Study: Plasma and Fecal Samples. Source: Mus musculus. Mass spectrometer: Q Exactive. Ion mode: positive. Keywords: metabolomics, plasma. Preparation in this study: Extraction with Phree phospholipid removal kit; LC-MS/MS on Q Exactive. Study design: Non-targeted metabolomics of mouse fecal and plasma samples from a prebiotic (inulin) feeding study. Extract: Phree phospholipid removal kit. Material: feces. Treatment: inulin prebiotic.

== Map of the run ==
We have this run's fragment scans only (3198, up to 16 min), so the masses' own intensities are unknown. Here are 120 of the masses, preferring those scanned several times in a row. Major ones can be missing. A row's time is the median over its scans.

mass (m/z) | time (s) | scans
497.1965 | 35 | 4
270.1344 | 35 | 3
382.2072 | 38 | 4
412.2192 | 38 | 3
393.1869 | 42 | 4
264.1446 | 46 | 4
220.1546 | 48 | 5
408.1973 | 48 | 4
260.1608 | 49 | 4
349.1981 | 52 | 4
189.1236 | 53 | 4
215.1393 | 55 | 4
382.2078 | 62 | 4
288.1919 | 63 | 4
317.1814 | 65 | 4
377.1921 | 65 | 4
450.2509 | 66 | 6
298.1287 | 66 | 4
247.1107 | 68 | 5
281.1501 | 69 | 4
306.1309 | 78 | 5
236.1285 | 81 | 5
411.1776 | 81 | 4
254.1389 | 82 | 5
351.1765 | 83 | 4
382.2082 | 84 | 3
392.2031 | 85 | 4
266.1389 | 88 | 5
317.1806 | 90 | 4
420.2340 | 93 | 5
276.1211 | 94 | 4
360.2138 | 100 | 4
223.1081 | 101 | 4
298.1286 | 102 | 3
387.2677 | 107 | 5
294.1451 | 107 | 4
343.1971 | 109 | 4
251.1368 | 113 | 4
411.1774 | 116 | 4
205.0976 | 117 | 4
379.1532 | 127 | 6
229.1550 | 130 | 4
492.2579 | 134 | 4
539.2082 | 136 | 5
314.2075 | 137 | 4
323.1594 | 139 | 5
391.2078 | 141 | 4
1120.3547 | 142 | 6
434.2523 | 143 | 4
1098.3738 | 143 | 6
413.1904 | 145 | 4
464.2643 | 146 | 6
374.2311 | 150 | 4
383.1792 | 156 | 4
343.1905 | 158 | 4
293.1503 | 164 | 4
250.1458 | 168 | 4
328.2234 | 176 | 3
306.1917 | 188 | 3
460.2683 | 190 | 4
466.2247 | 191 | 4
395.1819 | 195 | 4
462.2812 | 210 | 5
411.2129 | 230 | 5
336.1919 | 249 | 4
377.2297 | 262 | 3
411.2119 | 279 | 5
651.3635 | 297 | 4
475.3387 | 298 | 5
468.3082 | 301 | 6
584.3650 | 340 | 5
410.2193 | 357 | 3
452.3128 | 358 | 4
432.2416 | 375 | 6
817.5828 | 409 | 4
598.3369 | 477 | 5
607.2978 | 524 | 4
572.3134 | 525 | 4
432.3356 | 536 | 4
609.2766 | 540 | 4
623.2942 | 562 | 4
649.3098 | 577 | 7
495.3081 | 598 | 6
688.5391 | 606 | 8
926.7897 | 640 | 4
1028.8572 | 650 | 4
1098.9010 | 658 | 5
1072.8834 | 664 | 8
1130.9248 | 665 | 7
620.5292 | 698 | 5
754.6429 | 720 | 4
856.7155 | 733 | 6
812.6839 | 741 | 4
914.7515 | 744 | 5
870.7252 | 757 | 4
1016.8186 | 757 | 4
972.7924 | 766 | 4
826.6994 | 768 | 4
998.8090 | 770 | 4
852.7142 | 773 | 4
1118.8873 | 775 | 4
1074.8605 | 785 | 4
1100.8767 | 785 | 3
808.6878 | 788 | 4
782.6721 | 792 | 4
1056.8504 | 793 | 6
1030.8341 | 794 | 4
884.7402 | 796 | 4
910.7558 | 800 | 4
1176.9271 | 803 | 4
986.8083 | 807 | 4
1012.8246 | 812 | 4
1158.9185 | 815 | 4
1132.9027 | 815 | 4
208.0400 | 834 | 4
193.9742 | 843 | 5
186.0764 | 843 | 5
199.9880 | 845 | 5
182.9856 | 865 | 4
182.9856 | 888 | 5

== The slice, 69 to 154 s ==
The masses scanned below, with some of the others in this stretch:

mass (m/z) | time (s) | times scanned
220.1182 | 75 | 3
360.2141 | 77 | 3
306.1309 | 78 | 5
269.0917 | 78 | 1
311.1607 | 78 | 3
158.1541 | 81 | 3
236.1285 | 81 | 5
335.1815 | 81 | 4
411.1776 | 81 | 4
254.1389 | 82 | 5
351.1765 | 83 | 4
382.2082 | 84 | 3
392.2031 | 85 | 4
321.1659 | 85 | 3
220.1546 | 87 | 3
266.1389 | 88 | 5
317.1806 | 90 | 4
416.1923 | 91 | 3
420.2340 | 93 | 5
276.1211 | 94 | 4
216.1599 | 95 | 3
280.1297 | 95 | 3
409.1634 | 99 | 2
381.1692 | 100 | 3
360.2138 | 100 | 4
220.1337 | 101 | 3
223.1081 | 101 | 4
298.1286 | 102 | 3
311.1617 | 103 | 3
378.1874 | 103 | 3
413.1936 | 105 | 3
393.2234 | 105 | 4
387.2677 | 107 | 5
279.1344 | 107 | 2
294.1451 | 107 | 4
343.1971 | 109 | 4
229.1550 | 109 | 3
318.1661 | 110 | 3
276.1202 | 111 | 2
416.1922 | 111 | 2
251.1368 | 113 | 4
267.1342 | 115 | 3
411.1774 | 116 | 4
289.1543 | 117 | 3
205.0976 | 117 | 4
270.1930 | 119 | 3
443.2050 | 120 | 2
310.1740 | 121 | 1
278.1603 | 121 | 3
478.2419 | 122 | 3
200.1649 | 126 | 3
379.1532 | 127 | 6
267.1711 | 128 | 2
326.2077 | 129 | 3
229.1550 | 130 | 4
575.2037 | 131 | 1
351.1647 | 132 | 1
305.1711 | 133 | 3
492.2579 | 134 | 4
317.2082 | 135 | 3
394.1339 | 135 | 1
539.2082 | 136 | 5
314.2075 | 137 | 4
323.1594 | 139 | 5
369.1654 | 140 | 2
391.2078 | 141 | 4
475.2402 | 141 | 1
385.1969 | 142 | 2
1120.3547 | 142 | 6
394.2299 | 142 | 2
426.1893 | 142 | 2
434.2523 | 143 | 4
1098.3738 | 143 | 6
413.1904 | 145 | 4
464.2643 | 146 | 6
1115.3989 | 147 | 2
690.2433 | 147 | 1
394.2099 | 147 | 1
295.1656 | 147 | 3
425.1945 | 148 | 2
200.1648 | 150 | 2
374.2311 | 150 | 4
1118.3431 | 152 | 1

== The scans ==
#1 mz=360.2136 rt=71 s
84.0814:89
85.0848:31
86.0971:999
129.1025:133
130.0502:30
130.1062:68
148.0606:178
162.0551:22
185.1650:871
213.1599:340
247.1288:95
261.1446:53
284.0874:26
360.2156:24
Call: C16H30N3O6+; most likely C16H29N3O6 as [M+H]+. No structure assigned. Estimated probability 1.00.
Structure candidates for C16H29N3O6 [M+H]+, most likely first:
Leu-Val-Glu, CC(C)CC(N)C(=O)NC(C(=O)NC(CCC(=O)O)C(=O)O)C(C)C 0.18
Ile-Val-Glu, CCC(C)C(N)C(=O)NC(C(=O)NC(CCC(=O)O)C(=O)O)C(C)C 0.09
Val-Leu-Glu, CC(C)CC(NC(=O)C(N)C(C)C)C(=O)NC(CCC(=O)O)C(=O)O 0.04
something else 0.69
Peak assignments:
84.0814 C5H10N+
86.0971 C5H12N+
129.1025 C6H13N2O+
148.0606 C5H10NO4+
185.1650 C10H21N2O+
213.1599 C11H21N2O2+
247.1288 C10H19N2O5+
261.1446 C11H21N2O5+ (C5H9NO lost)
360.2156 precursor

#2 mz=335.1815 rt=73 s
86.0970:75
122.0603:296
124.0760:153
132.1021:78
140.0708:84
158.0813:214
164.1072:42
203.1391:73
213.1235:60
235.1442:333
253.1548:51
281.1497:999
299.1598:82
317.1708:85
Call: C14H27N2O7+; most likely C14H26N2O7 as [M+H]+. No structure assigned. Estimated probability 0.85.
Peak assignments:
86.0970 C5H12N+
122.0603 C7H8NO+
124.0760 C7H10NO+
132.1021 C6H14NO2+
140.0708 C7H10NO2+
158.0813 C7H12NO3+
164.1072 C10H14NO+
203.1391 C9H19N2O3+
213.1235 C10H17N2O3+
235.1442 C13H19N2O2+
253.1548 C13H21N2O3+
281.1497 C14H21N2O4+ (3 H2O lost)
299.1598 C14H23N2O5+ (2 H2O lost)
317.1708 C14H25N2O6+ (H2O lost)

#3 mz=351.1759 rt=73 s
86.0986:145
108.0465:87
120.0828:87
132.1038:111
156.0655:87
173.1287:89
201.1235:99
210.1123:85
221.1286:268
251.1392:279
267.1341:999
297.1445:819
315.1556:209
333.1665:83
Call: C14H27N2O8+; most likely C14H26N2O8 as [M+H]+. No structure assigned. Estimated probability 0.97.
Peak assignments:
156.0655 C7H10NO3+
173.1287 C8H17N2O2+
201.1235 C9H17N2O3+
210.1123 C11H16NO3+
221.1286 C12H17N2O2+
251.1392 C13H19N2O3+
267.1341 C13H19N2O4+
297.1445 C14H21N2O5+ (3 H2O lost)
315.1556 C14H23N2O6+ (2 H2O lost)
333.1665 C14H25N2O7+ (H2O lost)

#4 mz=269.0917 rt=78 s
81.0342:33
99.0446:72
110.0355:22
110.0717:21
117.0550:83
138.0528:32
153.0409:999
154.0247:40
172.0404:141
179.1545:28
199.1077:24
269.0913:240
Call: Tentatively Methionylproline, CSCCC(N)C(=O)N1CCCC1C(=O)O or a related isomer (C10H18N2O3S, [M+Na]+). This ion alone may not settle the call. Estimated probability 0.55.
Peak assignments:
99.0446 C5H7O2+
117.0550 C5H9O3+
172.0404 C5H11NNaO2S+ (C5H7NO lost)
269.0913 precursor

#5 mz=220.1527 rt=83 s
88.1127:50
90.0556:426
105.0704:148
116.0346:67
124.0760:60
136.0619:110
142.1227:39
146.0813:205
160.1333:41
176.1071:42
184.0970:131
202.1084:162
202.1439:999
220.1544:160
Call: C10H22NO4+; most likely C10H21NO4 as [M+H]+. No structure assigned. Estimated probability 0.86.
Peak assignments:
88.1127 C5H14N+
90.0556 C3H8NO2+
105.0704 C8H9+
116.0346 C4H6NO3+
124.0760 C7H10NO+
146.0813 C6H12NO3+ (C4H10O lost)
160.1333 C8H18NO2+ (C2H4O2 lost)
202.1439 C10H20NO3+ (H2O lost)
220.1544 precursor

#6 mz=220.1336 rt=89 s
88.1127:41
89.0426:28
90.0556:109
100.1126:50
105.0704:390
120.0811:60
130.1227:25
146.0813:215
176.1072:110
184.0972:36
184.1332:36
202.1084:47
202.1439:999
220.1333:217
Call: Best ion formula, uncertain: C13H18NO2+. A better scan would help confirm this. Some main peaks are unassigned, so the spectrum may be mixed.

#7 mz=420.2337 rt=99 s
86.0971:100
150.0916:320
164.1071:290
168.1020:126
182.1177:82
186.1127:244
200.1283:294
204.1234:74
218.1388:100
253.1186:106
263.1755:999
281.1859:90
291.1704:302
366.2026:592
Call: Neutral losses: 3 H2O to 366.2026. By mass alone: 150.0916 C9H12NO+, 86.0971 C5H12N+. Formula: undetermined. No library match.

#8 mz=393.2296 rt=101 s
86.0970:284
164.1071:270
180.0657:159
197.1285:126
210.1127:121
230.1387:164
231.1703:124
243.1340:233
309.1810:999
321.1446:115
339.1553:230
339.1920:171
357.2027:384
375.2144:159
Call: By mass alone: 86.0970 C5H12N+. Formula: undetermined. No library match.

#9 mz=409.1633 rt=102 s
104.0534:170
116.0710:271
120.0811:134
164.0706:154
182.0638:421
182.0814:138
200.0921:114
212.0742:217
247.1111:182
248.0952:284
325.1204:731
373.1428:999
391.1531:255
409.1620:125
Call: Neutral losses: H2O to 391.1531, 2 H2O to 373.1428, C6H10O5 to 247.1111. By mass alone: 120.0811 C8H10N+, 116.0710 C5H10NO2+. Formula candidates: C16H29N2O8S+, score 0.36. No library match.

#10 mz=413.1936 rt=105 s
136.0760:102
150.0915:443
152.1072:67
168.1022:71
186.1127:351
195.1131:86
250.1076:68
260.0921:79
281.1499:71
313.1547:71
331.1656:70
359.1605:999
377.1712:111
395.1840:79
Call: By mass alone: 152.1072 C9H14NO+, 150.0915 C9H12NO+, 136.0760 C8H10NO+. Formula candidates: C19H29N2O8+, score 0.13. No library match.

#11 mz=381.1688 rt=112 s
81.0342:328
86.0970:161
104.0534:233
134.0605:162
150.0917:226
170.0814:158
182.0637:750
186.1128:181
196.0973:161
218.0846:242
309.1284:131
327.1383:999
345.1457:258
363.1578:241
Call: Neutral losses: H2O to 363.1578, 3 H2O to 327.1383. Formula candidates: C15H29N2O7S+, score 0.80. The first would be C15H28N2O7S as [M+H]+. Assuming C15H29N2O7S+: assigned ions: 363.1578 C15H27N2O6S+, 327.1383 C15H23N2O4S+, 309.1284 C15H21N2O3S+, 218.0846 C9H16NO3S+, 196.0973 C10H14NO3+, 186.1128 C9H16NO3+, 182.0637 C9H12NOS+, 170.0814 C8H12NO3+, 150.0917 C9H12NO+, 134.0605 C8H8NO+, 104.0534 C4H10NS+, 86.0970 C5H12N+, 81.0342 C5H5O+. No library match.

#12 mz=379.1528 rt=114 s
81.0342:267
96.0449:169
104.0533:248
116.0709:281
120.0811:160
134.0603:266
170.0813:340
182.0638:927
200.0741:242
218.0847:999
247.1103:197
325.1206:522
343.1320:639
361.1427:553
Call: Neutral losses: H2O to 361.1427, 2 H2O to 343.1320, 3 H2O to 325.1206, C5H8O4 to 247.1103. By mass alone: 120.0811 C8H10N+, 116.0709 C5H10NO2+, 96.0449 C5H6NO+, 81.0342 C5H5O+. Formula candidates: C15H27N2O7S+, score 0.40. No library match.

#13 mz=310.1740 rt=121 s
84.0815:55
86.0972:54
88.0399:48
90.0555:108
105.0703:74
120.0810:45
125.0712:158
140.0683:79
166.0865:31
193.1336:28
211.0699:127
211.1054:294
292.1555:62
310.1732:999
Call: C13H25N3NaO4+; most likely C13H25N3O4 as [M+Na]+. No structure assigned. A better scan would help confirm this. Estimated probability 0.72.
Peak assignments:
84.0815 C5H10N+
86.0972 C5H12N+
88.0399 C3H6NO2+
90.0555 C3H8NO2+
105.0703 C8H9+
120.0810 C8H10N+
125.0712 C6H9N2O+
140.0683 C5H11NNaO2+
166.0865 C9H12NO2+
193.1336 C11H17N2O+
211.0699 C7H12N2NaO4+ (C6H13N lost)
211.1054 C8H16N2NaO3+ (C5H9NO lost)
310.1732 precursor

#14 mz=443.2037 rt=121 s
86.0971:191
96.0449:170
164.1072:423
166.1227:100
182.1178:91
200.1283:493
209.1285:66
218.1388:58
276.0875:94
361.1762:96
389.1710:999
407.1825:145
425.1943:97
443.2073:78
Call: Neutral losses: 2 H2O to 407.1825. By mass alone: 164.1072 C10H14NO+, 96.0449 C5H6NO+, 86.0971 C5H12N+. Formula candidates: C20H31N2O9+, score 0.35; C21H35N2O4S2+, score 0.11. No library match.

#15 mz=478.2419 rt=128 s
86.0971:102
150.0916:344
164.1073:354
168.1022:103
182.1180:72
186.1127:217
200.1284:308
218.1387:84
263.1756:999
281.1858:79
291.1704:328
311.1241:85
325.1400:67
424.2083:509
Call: By mass alone: 164.1073 C10H14NO+, 150.0916 C9H12NO+, 86.0971 C5H12N+. Formula: undetermined. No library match.

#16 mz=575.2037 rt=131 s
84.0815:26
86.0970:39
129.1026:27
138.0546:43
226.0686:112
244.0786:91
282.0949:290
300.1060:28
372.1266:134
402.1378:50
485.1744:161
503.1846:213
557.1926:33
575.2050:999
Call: Best ion formula, uncertain: C22H36N2NaO14+. This ion alone may not settle the call. Estimated probability 0.74.
Peak assignments:
84.0815 C5H10N+
86.0970 C5H12N+
129.1026 C6H13N2O+
138.0546 C7H8NO2+
226.0686 C8H13NNaO5+
244.0786 C8H15NNaO6+
282.0949 C11H17NNaO6+
300.1060 C11H19NNaO7+
372.1266 C14H23NNaO9+
402.1378 C15H25NNaO10+
485.1744 C19H30N2NaO11+ (C3H6O3 lost)
503.1846 C19H32N2NaO12+ (C3H4O2 lost)
575.2050 precursor

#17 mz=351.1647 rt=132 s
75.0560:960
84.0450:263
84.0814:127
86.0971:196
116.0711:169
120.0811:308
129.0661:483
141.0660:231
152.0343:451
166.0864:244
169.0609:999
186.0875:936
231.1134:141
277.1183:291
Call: Likely Gly-Gln-Phe, NCC(=O)NC(CCC(N)=O)C(=O)NC(Cc1ccccc1)C(=O)O or a close isomer (C16H22N4O5, [M+H]+). Estimated probability 0.75.
Peak assignments:
75.0560 C2H7N2O+
84.0450 C4H6NO+
84.0814 C5H10N+
86.0971 C5H12N+
116.0711 C5H10NO2+
120.0811 C8H10N+
129.0661 C5H9N2O2+
141.0660 C6H9N2O2+
152.0343 C7H6NO3+
166.0864 C9H12NO2+
169.0609 C7H9N2O3+
186.0875 C7H12N3O3+
231.1134 C13H15N2O2+
277.1183 C14H17N2O4+ (C2H6N2O lost)

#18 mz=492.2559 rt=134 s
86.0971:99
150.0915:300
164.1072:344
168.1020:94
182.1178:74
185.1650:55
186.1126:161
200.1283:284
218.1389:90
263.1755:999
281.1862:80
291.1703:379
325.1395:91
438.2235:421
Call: Neutral losses: 3 H2O to 438.2235. By mass alone: 164.1072 C10H14NO+, 150.0915 C9H12NO+, 86.0971 C5H12N+. Formula: undetermined. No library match.

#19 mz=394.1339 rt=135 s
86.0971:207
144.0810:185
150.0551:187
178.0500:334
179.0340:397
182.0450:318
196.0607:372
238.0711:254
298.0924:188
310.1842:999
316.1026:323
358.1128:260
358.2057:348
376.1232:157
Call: C15H24NO11+; most likely C15H23NO11 as [M+H]+. No structure assigned. A better scan would help confirm this. Estimated probability 0.72.
Structure candidates for C15H23NO11 [M+H]+, most likely first:
CC(=O)NC1C(O)CC(O)(C(=O)O)OC1C(OC(C)=O)C(O)COC(C)=O 0.17
CC(=O)NC1C(O)CC(O)(C(=O)O)OC1C(O)C(COC(C)=O)OC(C)=O 0.05
CC(=O)NC(C(O)CC(=O)C(=O)O)C(O)C(OC(C)=O)C(O)COC(C)=O 0.03
something else 0.75
Peak assignments:
86.0971 C5H12N+
144.0810 C10H10N+
150.0551 C8H8NO2+
178.0500 C9H8NO3+
179.0340 C9H7O4+
182.0450 C8H8NO4+
196.0607 C9H10NO4+
298.0924 C13H16NO7+
316.1026 C13H18NO8+ (C2H6O3 lost)
358.1128 C15H20NO9+ (2 H2O lost)
376.1232 C15H22NO10+ (H2O lost)

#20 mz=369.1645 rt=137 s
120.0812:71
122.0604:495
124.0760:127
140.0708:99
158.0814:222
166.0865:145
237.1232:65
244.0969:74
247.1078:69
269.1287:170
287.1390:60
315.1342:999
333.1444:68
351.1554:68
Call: Best ion formula, uncertain: C17H25N2O7+. Estimated probability 0.59.
Peak assignments:
120.0812 C8H10N+
122.0604 C7H8NO+
124.0760 C7H10NO+
140.0708 C7H10NO2+
158.0814 C7H12NO3+
166.0865 C9H12NO2+
237.1232 C12H17N2O3+
244.0969 C14H14NO3+
247.1078 C13H15N2O3+
269.1287 C16H17N2O2+
287.1390 C16H19N2O3+
315.1342 C17H19N2O4+ (3 H2O lost)
333.1444 C17H21N2O5+ (2 H2O lost)
351.1554 C17H23N2O6+ (H2O lost)

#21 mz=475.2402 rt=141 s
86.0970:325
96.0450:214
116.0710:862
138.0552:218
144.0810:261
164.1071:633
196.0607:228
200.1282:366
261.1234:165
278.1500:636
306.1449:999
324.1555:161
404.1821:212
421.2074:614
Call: By mass alone: 144.0810 C10H10N+, 138.0552 C7H8NO2+, 116.0710 C5H10NO2+, 96.0450 C5H6NO+, 86.0970 C5H12N+. Formula candidates: C20H35N4O9+, score 0.10. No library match.

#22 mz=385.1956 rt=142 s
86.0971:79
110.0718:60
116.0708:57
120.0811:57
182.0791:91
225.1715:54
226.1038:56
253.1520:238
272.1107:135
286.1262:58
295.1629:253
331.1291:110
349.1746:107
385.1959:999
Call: Best ion formula, uncertain: C16H30N2NaO7+. Estimated probability 0.54.
Peak assignments:
86.0971 C5H12N+
116.0708 C5H10NO2+
120.0811 C8H10N+
182.0791 C7H13NNaO3+
253.1520 C11H22N2NaO3+
272.1107 C10H19NNaO6+
286.1262 C11H21NNaO6+ (C5H9NO lost)
295.1629 C13H24N2NaO4+ (C3H6O3 lost)
385.1959 precursor

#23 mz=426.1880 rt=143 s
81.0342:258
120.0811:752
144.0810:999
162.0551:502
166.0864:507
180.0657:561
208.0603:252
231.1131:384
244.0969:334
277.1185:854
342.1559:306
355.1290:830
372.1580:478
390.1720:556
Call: Neutral losses: 3 H2O to 372.1580. By mass alone: 144.0810 C10H10N+, 120.0811 C8H10N+, 81.0342 C5H5O+. Formula candidates: C19H28N3O8+, score 0.32. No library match.

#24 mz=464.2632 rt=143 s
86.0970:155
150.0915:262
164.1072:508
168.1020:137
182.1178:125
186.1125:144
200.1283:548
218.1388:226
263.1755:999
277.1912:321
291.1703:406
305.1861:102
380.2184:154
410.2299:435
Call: By mass alone: 164.1072 C10H14NO+, 150.0915 C9H12NO+, 86.0970 C5H12N+. Formula: undetermined. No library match.

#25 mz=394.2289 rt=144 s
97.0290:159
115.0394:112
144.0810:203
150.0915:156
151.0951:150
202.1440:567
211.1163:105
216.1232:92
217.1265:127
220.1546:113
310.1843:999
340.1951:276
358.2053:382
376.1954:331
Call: By mass alone: 150.0915 C9H12NO+, 144.0810 C10H10N+, 115.0394 C5H7O3+, 97.0290 C5H5O2+. Formula: undetermined. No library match.

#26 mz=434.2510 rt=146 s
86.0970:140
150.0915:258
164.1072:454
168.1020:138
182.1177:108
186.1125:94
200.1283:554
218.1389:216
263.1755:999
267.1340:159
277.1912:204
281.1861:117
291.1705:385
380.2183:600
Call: By mass alone: 164.1072 C10H14NO+, 150.0915 C9H12NO+, 86.0970 C5H12N+. Formula: undetermined. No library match.

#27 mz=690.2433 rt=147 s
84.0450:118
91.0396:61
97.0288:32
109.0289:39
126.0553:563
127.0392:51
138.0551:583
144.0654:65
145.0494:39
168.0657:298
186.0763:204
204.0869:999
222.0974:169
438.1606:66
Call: Best ion formula, uncertain: C26H44NO20+. Estimated probability 0.82.
Peak assignments:
84.0450 C4H6NO+
91.0396 C3H7O3+
126.0553 C6H8NO2+
127.0392 C6H7O3+
138.0551 C7H8NO2+
144.0654 C6H10NO3+
168.0657 C8H10NO3+
186.0763 C8H12NO4+
204.0869 C8H14NO5+
222.0974 C8H16NO6+
438.1606 C17H28NO12+

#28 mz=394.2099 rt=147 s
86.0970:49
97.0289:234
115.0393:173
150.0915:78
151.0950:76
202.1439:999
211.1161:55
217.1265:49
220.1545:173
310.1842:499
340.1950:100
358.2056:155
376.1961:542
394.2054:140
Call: By mass alone: 150.0915 C9H12NO+, 115.0393 C5H7O3+, 97.0289 C5H5O2+. Formula: undetermined. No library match.

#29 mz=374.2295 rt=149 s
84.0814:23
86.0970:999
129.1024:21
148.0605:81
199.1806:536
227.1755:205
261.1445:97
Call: Tentatively Ile-Ile-Glu, CCC(C)C(N)C(=O)NC(C(=O)NC(CCC(=O)O)C(=O)O)C(C)CC or a related isomer (C17H31N3O6, [M+H]+). Estimated probability 0.51.
Structure candidates for C17H31N3O6 [M+H]+, most likely first:
Ile-Ile-Glu, CCC(C)C(N)C(=O)NC(C(=O)NC(CCC(=O)O)C(=O)O)C(C)CC 0.17
Leu-Leu-Glu, CC(C)CC(N)C(=O)NC(CC(C)C)C(=O)NC(CCC(=O)O)C(=O)O 0.10
Ile-Leu-Glu, CCC(C)C(N)C(=O)NC(CC(C)C)C(=O)NC(CCC(=O)O)C(=O)O 0.07
Leu-Ile-Glu, CCC(C)C(NC(=O)C(N)CC(C)C)C(=O)NC(CCC(=O)O)C(=O)O 0.05
something else 0.61
Peak assignments:
86.0970 C5H12N+
148.0605 C5H10NO4+
199.1806 C11H23N2O+
227.1755 C12H23N2O2+
261.1445 C11H21N2O5+

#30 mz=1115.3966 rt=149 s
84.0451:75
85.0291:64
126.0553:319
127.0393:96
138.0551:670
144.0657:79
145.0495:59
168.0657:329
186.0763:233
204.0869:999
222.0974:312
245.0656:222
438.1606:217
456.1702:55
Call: By mass alone: 168.0657 C8H10NO3+, 144.0657 C6H10NO3+, 138.0551 C7H8NO2+, 127.0393 C6H7O3+, 126.0553 C6H8NO2+, 85.0291 C4H5O2+, 84.0451 C4H6NO+. Formula: undetermined. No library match.

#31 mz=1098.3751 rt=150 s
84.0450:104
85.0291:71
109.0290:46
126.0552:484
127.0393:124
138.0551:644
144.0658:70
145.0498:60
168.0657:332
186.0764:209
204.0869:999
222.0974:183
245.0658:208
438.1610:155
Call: By mass alone: 144.0658 C6H10NO3+, 138.0551 C7H8NO2+, 127.0393 C6H7O3+, 126.0552 C6H8NO2+, 85.0291 C4H5O2+, 84.0450 C4H6NO+. Formula: undetermined. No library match.

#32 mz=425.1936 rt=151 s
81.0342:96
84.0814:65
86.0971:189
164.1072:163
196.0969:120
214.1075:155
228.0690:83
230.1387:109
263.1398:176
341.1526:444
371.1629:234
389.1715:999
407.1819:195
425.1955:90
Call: Best ion formula, uncertain: C17H33N2O8S+. Estimated probability 0.57.
Peak assignments:
81.0342 C5H5O+
84.0814 C5H10N+
86.0971 C5H12N+
164.1072 C10H14NO+
196.0969 C10H14NO3+
214.1075 C10H16NO4+
228.0690 C10H14NO3S+
230.1387 C11H20NO4+
263.1398 C14H19N2O3+
341.1526 C16H25N2O4S+
371.1629 C17H27N2O5S+ (3 H2O lost)
425.1955 precursor

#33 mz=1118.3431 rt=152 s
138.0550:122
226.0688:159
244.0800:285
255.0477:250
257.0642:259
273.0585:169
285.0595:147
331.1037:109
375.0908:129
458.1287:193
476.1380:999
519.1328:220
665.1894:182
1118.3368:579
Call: By mass alone: 138.0550 C7H8NO2+. Formula: undetermined. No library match.

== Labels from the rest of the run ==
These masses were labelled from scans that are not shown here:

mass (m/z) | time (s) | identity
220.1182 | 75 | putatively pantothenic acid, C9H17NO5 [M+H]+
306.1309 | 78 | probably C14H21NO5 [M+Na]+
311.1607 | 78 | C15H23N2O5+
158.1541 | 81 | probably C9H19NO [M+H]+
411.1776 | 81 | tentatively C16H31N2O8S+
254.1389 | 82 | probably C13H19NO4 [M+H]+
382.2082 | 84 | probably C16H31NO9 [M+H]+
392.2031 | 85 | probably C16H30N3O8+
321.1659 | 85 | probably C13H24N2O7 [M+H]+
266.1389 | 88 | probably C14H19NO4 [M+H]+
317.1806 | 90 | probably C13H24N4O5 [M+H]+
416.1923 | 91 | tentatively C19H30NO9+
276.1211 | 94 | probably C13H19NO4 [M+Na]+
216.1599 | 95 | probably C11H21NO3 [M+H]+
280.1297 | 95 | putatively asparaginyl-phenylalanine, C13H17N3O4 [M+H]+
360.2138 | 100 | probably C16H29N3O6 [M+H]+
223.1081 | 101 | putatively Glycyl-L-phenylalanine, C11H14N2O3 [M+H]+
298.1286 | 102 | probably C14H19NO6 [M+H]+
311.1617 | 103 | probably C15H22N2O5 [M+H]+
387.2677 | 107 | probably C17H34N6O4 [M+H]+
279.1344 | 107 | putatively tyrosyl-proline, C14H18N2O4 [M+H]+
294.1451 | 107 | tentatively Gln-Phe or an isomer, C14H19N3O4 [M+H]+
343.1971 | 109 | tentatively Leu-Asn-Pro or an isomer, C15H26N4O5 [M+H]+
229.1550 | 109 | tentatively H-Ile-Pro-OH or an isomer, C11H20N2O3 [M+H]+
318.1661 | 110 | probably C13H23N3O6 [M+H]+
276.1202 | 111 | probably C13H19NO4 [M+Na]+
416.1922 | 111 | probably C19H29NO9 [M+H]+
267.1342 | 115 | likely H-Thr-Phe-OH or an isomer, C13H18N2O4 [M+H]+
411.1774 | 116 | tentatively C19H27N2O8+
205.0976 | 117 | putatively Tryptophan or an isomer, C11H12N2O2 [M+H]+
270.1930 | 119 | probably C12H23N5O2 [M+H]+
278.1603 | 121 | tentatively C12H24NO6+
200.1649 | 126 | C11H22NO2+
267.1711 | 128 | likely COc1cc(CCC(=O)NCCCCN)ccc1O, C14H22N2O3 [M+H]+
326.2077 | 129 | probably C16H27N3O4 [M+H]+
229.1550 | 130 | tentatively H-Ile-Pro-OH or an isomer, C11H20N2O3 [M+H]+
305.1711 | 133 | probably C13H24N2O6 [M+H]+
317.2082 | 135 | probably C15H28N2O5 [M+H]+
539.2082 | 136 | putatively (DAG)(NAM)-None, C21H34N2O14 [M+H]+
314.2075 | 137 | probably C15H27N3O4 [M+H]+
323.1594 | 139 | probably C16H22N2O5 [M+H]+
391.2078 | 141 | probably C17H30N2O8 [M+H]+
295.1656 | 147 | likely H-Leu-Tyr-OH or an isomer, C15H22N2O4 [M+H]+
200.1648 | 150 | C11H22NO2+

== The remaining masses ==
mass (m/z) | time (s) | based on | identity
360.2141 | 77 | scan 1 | probably C16H29N3O6 [M+H]+
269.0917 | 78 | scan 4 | tentatively Methionylproline or an isomer, C10H18N2O3S [M+Na]+
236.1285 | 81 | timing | probably [M+H-H2O]+ of the molecule that gives 254.1389 (C13H19NO4)
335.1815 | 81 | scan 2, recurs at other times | probably C14H26N2O7 [M+H]+ (perhaps background, or a peak's tail)
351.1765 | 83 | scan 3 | probably C14H26N2O8 [M+H]+
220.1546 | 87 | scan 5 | probably C10H21NO4 [M+H]+
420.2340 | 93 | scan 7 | unassigned
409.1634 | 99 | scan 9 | unassigned
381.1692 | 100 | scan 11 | unassigned
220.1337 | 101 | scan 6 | tentatively C13H18NO2+ (the spectrum may be mixed)
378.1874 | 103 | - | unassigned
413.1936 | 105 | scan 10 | unassigned
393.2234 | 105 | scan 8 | unassigned
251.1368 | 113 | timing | probably [M+Na]+ of the molecule that gives 229.1550 (tentatively H-Ile-Pro-OH or an isomer)
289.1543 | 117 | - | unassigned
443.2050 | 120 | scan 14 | unassigned
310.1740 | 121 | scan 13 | probably C13H25N3O4 [M+Na]+
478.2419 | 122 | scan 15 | unassigned
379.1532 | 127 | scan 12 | unassigned
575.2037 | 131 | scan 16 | tentatively C22H36N2NaO14+
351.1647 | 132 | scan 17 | likely Gly-Gln-Phe or an isomer, C16H22N4O5 [M+H]+
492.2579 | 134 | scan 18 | unassigned
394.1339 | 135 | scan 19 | probably C15H23NO11 [M+H]+
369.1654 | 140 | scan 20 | tentatively C17H25N2O7+
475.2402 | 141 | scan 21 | unassigned
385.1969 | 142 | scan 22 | tentatively C16H30N2NaO7+
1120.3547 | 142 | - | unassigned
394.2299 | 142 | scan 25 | unassigned
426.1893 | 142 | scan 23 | unassigned
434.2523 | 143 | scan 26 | unassigned
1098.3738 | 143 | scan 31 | unassigned
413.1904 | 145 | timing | probably [M+Na]+ of the molecule that gives 391.2078 (C17H30N2O8)
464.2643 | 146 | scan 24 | unassigned
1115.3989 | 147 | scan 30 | unassigned
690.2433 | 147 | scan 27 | tentatively C26H44NO20+
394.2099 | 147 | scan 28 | unassigned
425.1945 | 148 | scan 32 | tentatively C17H33N2O8S+
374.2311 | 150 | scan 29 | tentatively Ile-Ile-Glu or an isomer, C17H31N3O6 [M+H]+
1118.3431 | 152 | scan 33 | unassigned

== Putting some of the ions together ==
- At 82 s, 2 masses probably come from one molecule, C13H19NO4: 254.1389 [M+H]+ and 236.1285 [M+H-H2O]+.
- At 109 s, 2 masses probably come from one molecule, tentatively H-Ile-Pro-OH or an isomer (C11H20N2O3): 229.1550 [M+H]+ and 251.1368 [M+Na]+.
- At 141 s, 2 masses probably come from one molecule, C17H30N2O8: 391.2078 [M+H]+ and 413.1904 [M+Na]+.